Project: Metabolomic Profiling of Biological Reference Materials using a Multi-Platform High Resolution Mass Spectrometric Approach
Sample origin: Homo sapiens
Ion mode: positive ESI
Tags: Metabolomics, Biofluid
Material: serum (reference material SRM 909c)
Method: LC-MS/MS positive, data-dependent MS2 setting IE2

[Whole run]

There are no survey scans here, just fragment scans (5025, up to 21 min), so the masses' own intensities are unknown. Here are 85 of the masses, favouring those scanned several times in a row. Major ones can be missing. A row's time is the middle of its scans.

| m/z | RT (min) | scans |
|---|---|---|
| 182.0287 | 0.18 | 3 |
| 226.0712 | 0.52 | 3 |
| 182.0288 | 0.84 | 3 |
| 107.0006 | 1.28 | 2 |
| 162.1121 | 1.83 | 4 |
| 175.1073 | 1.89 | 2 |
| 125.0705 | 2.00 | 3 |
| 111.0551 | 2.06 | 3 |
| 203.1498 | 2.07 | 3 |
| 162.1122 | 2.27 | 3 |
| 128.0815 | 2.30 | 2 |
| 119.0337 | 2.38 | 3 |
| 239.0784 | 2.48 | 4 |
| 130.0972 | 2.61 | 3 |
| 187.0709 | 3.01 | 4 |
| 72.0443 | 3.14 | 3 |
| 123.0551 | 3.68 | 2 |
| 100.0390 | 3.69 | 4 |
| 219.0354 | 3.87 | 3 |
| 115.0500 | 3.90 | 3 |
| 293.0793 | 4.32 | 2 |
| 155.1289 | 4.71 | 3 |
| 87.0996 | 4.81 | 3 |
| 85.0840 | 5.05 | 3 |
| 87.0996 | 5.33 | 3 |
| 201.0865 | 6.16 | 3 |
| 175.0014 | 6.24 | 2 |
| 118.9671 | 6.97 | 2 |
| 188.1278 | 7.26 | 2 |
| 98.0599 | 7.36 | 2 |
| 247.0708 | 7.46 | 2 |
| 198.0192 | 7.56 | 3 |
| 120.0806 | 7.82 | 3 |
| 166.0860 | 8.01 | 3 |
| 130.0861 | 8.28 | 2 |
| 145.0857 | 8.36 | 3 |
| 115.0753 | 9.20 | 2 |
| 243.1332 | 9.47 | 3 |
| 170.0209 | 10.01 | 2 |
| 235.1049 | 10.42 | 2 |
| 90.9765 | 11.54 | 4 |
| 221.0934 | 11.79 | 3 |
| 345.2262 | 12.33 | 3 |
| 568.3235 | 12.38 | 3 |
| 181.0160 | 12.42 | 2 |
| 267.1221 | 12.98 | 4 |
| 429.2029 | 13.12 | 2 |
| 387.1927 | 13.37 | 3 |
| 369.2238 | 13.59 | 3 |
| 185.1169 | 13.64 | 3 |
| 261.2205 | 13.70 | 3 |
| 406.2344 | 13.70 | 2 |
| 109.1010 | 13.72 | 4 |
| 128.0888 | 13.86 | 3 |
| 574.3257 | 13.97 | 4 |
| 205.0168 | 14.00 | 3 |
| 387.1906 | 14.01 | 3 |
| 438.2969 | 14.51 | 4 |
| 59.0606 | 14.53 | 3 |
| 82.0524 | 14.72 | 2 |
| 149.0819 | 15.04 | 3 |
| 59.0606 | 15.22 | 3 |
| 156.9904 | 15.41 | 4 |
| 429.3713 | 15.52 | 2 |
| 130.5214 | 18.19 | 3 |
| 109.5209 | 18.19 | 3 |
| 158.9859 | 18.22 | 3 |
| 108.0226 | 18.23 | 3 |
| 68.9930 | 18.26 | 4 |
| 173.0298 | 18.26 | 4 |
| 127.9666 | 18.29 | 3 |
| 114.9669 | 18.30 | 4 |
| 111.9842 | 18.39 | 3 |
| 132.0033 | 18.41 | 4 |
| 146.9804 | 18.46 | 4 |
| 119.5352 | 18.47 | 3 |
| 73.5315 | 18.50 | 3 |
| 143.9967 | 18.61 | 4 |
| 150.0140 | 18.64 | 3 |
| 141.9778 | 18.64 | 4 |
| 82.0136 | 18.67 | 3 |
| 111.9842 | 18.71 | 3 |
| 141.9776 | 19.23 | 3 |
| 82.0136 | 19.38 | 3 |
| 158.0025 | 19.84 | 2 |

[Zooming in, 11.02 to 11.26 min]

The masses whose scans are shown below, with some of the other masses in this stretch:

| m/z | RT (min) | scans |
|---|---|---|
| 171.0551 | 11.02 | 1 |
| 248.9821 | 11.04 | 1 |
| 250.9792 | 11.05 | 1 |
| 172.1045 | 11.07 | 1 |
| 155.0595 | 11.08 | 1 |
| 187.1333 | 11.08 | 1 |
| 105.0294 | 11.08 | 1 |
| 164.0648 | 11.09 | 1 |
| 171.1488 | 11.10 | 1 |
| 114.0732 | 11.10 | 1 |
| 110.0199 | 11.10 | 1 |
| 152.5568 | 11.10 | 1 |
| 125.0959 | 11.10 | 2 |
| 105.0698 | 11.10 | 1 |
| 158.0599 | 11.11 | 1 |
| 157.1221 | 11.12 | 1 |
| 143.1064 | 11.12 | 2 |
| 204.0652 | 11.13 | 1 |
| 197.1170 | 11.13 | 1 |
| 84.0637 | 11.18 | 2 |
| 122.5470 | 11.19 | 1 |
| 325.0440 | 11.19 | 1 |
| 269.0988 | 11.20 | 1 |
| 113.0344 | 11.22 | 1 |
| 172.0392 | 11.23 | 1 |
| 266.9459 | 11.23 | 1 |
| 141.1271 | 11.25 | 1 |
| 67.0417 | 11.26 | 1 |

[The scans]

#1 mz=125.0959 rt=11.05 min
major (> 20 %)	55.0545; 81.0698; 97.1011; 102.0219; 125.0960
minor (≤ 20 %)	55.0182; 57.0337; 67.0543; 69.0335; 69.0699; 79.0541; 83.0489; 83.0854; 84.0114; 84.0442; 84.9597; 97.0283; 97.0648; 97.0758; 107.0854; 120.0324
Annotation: The ion is C8H13O+. Confidence 1.00.
Peak assignments:
  55.0182 C3H3O+ loss of C5H10
  55.0545 C4H7+ loss of C4H6O
  57.0337 C3H5O+ loss of C5H8
  67.0543 C5H7+ loss of C3H6O
  69.0335 C4H5O+ loss of C4H8
  69.0699 C5H9+ loss of C3H4O
  79.0541 C6H7+ loss of C2H6O
  81.0698 C6H9+ loss of C2H4O
  83.0489 C5H7O+ loss of C3H6
  83.0854 C6H11+ loss of C2H2O
  97.0648 C6H9O+ loss of C2H4
  97.1011 C7H13+ loss of CO
  107.0854 C8H11+ loss of H2O
  125.0960 C8H13O+ precursor

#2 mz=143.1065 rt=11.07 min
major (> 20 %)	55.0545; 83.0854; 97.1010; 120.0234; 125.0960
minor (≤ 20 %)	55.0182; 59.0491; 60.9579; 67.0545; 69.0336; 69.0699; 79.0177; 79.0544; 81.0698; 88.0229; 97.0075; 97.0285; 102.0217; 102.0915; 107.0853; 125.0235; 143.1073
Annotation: Ion C8H15O2+, likely [M+H]+ of C8H14O2; structure open. Confidence 0.72.
Peak assignments:
  55.0182 C3H3O+ loss of C5H12O
  55.0545 C4H7+ loss of C4H8O2
  59.0491 C3H7O+ loss of C5H8O
  67.0545 C5H7+ loss of C3H8O2
  69.0336 C4H5O+ loss of C4H10O
  69.0699 C5H9+ loss of C3H6O2
  79.0544 C6H7+
  81.0698 C6H9+ loss of C2H6O2
  83.0854 C6H11+ loss of C2H4O2
  97.1010 C7H13+ loss of CH2O2
  107.0853 C8H11+ loss of 2 H2O
  125.0960 C8H13O+ loss of H2O
  143.1073 C8H15O2+ precursor
Ranked candidates for C8H14O2 [M+H]+:
  CCCC1CCCC(=O)O1 (0.07)
  gamma-Octanolactone, CCCCC1CCC(=O)O1 (0.04)
  not listed (0.89)

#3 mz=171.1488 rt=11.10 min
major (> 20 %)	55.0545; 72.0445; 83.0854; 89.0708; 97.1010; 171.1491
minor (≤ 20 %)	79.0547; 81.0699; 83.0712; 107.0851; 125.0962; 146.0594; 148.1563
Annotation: Tentatively 3-Cyclohexyl-1,1-dimethylurea, CN(C)C(=O)NC1CCCCC1 or a related isomer (C9H18N2O, [M+H]+). Confidence 0.54.
Peak assignments:
  55.0545 C4H7+ loss of C5H12N2O
  72.0445 C3H6NO+ loss of C6H13N
  79.0547 C6H7+
  81.0699 C6H9+ loss of C3H10N2O
  83.0854 C6H11+ loss of C3H8N2O
  89.0708 C3H9N2O+ loss of C6H10
  97.1010 C7H13+ loss of C2H6N2O
  107.0851 C8H11+
  125.0962 C8H13O+ loss of CH6N2
  171.1491 C9H19N2O+ precursor
Ranked candidates for C9H18N2O [M+H]+:
  3-Cyclohexyl-1,1-dimethylurea, CN(C)C(=O)NC1CCCCC1 (0.31)
  not listed (0.69)

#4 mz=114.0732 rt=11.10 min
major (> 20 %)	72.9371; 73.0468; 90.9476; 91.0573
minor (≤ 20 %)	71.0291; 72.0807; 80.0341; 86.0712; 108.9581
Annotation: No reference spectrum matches. No confident formula.

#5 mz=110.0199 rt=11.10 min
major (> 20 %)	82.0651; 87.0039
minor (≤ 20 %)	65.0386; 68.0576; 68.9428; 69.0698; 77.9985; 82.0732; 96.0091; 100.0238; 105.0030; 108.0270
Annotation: Likely inorganic or metal-containing ion. A better scan would help confirm this. Confidence 0.90.

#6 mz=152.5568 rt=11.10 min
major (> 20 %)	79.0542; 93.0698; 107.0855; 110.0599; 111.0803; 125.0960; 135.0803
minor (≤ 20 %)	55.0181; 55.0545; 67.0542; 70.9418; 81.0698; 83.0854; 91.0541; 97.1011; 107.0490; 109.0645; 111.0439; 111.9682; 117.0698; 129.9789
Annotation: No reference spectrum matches. No confident formula.

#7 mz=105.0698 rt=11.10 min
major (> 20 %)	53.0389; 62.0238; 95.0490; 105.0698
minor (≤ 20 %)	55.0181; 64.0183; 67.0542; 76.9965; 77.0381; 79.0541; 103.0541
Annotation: The ion is C8H9+.

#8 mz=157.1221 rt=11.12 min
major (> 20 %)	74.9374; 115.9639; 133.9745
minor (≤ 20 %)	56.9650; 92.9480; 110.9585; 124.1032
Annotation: Best ion formula, uncertain: C9H17O2+. Another ion of the same compound would help confirm this. Some main peaks are unassigned, so the spectrum may be mixed.

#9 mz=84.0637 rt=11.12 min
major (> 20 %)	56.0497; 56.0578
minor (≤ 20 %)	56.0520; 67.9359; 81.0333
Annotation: Ion C4H7N2+, likely [M+H]+ of C4H6N2; structure open. The selected precursor is its M+1 isotope peak. Confidence 0.91.

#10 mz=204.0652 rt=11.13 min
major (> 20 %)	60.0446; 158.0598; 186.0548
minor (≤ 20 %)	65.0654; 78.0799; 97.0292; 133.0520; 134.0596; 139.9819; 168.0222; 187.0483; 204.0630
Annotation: Tentatively Indole-3-pyrubate, O=C(O)C(=O)Cc1c[nH]c2ccccc12 (C11H9NO3, [M+H]+). Confidence 0.67.
Peak assignments:
  97.0292 C5H5O2+ loss of C6H5NO
  134.0596 C8H8NO+ loss of C3H2O2
  158.0598 C10H8NO+ loss of CH2O2
  186.0548 C11H8NO2+ loss of H2O
  204.0630 C11H10NO3+ precursor
Ranked candidates for C11H9NO3 [M+H]+:
  Indole-3-pyrubate, O=C(O)C(=O)Cc1c[nH]c2ccccc12 (0.67)
  3-(1H-indol-2-yl)-2-oxopropanoic acid, O=C(O)C(=O)Cc1cc2ccccc2[nH]1 (0.03)
  not listed (0.30)

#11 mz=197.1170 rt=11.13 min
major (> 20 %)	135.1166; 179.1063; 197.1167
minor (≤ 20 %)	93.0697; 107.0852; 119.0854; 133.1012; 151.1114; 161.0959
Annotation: Level 2: Loliolide | C11H16O3 | [M+H]+ | CC1(C)CC(O)CC2(C)OC(=O)C=C12.
Peak assignments:
  93.0697 C7H9+ loss of C4H8O3
  107.0852 C8H11+ loss of C3H6O3
  119.0854 C9H11+ loss of C2H6O3
  133.1012 C10H13+ loss of CH2O2 + H2O
  135.1166 C10H15+ loss of CH2O3
  151.1114 C10H15O+ loss of CH2O2
  161.0959 C11H13O+ loss of 2 H2O
  179.1063 C11H15O2+ loss of H2O
  197.1167 C11H17O3+ precursor

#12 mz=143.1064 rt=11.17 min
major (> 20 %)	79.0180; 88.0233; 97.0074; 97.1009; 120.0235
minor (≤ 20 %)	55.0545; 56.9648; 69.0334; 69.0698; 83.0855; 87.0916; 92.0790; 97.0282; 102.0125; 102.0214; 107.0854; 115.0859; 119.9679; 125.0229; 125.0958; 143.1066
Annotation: Ion C8H15O2+, likely [M+H]+ of C8H14O2; structure open. Some main peaks are unassigned, so the spectrum may be mixed.

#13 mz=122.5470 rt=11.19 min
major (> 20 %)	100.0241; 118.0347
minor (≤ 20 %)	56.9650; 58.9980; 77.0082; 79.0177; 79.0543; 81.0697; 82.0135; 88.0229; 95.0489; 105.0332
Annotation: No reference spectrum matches. No confident formula.

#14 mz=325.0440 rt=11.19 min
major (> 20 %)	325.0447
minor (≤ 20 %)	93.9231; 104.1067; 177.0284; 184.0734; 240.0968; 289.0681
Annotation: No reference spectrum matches. No confident formula. Precursor loses HCl to 289.0681. Fragments with one fitting formula: 104.1067 C5H14NO+. Commonly read as 104.1067 (choline), though other structures fit.

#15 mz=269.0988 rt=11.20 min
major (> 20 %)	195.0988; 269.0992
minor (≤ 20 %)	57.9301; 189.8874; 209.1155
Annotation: Best ion formula, uncertain: C11H18NaO6+. Confidence 0.89.
Peak assignments:
  195.0988 C9H16NaO3+ loss of C2H2O3
  269.0992 C11H18NaO6+ precursor

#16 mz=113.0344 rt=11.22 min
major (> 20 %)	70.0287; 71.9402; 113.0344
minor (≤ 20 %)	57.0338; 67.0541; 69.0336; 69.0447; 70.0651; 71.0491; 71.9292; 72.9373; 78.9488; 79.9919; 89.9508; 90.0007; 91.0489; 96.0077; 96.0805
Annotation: Tentatively Uracil, O=c1cc[nH]c(=O)[nH]1 (C4H4N2O2, [M+H]+).

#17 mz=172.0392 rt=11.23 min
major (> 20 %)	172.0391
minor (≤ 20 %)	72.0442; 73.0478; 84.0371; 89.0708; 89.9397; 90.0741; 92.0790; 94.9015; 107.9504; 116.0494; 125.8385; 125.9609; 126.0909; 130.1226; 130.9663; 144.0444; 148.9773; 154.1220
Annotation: The ion is C10H6NO2+. Another ion of the same compound would help confirm this.

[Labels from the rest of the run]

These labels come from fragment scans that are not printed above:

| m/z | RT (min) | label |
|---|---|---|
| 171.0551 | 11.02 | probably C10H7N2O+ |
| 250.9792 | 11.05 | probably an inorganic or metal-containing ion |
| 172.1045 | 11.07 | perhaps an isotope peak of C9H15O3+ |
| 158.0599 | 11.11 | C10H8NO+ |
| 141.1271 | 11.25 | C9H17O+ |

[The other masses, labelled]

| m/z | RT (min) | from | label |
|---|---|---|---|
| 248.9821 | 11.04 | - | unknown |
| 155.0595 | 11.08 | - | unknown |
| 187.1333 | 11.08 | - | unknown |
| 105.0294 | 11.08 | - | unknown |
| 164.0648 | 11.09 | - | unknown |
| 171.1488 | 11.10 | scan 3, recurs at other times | tentatively 3-Cyclohexyl-1,1-dimethylurea or an isomer, C9H18N2O [M+H]+ (perhaps background, or a peak's tail) |
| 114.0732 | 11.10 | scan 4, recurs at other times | unknown (perhaps background, or a peak's tail) |
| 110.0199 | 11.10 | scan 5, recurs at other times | probably an inorganic or metal-containing ion (perhaps background, or a peak's tail) |
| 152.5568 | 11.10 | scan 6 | unknown |
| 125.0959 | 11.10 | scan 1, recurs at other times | C8H13O+ (perhaps background, or a peak's tail) |
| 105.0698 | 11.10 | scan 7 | probably C8H9+ |
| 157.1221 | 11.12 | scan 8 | tentatively C9H17O2+ (the spectrum may be mixed) |
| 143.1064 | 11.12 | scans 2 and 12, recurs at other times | probably C8H14O2 [M+H]+ (perhaps background, or a peak's tail) |
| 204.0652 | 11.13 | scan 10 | tentatively Indole-3-pyrubate, C11H9NO3 [M+H]+ |
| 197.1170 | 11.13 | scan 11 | putatively Loliolide, C11H16O3 [M+H]+ |
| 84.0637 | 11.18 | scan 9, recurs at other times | perhaps an isotope peak of C4H7N2+ (perhaps background, or a peak's tail) |
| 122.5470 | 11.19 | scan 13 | unknown |
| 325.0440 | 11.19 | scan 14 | unknown |
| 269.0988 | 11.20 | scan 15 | tentatively C11H18NaO6+ |
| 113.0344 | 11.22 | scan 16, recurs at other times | tentatively Uracil, C4H4N2O2 [M+H]+ (perhaps background, or a peak's tail) |
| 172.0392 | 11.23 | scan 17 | probably C10H6NO2+ |
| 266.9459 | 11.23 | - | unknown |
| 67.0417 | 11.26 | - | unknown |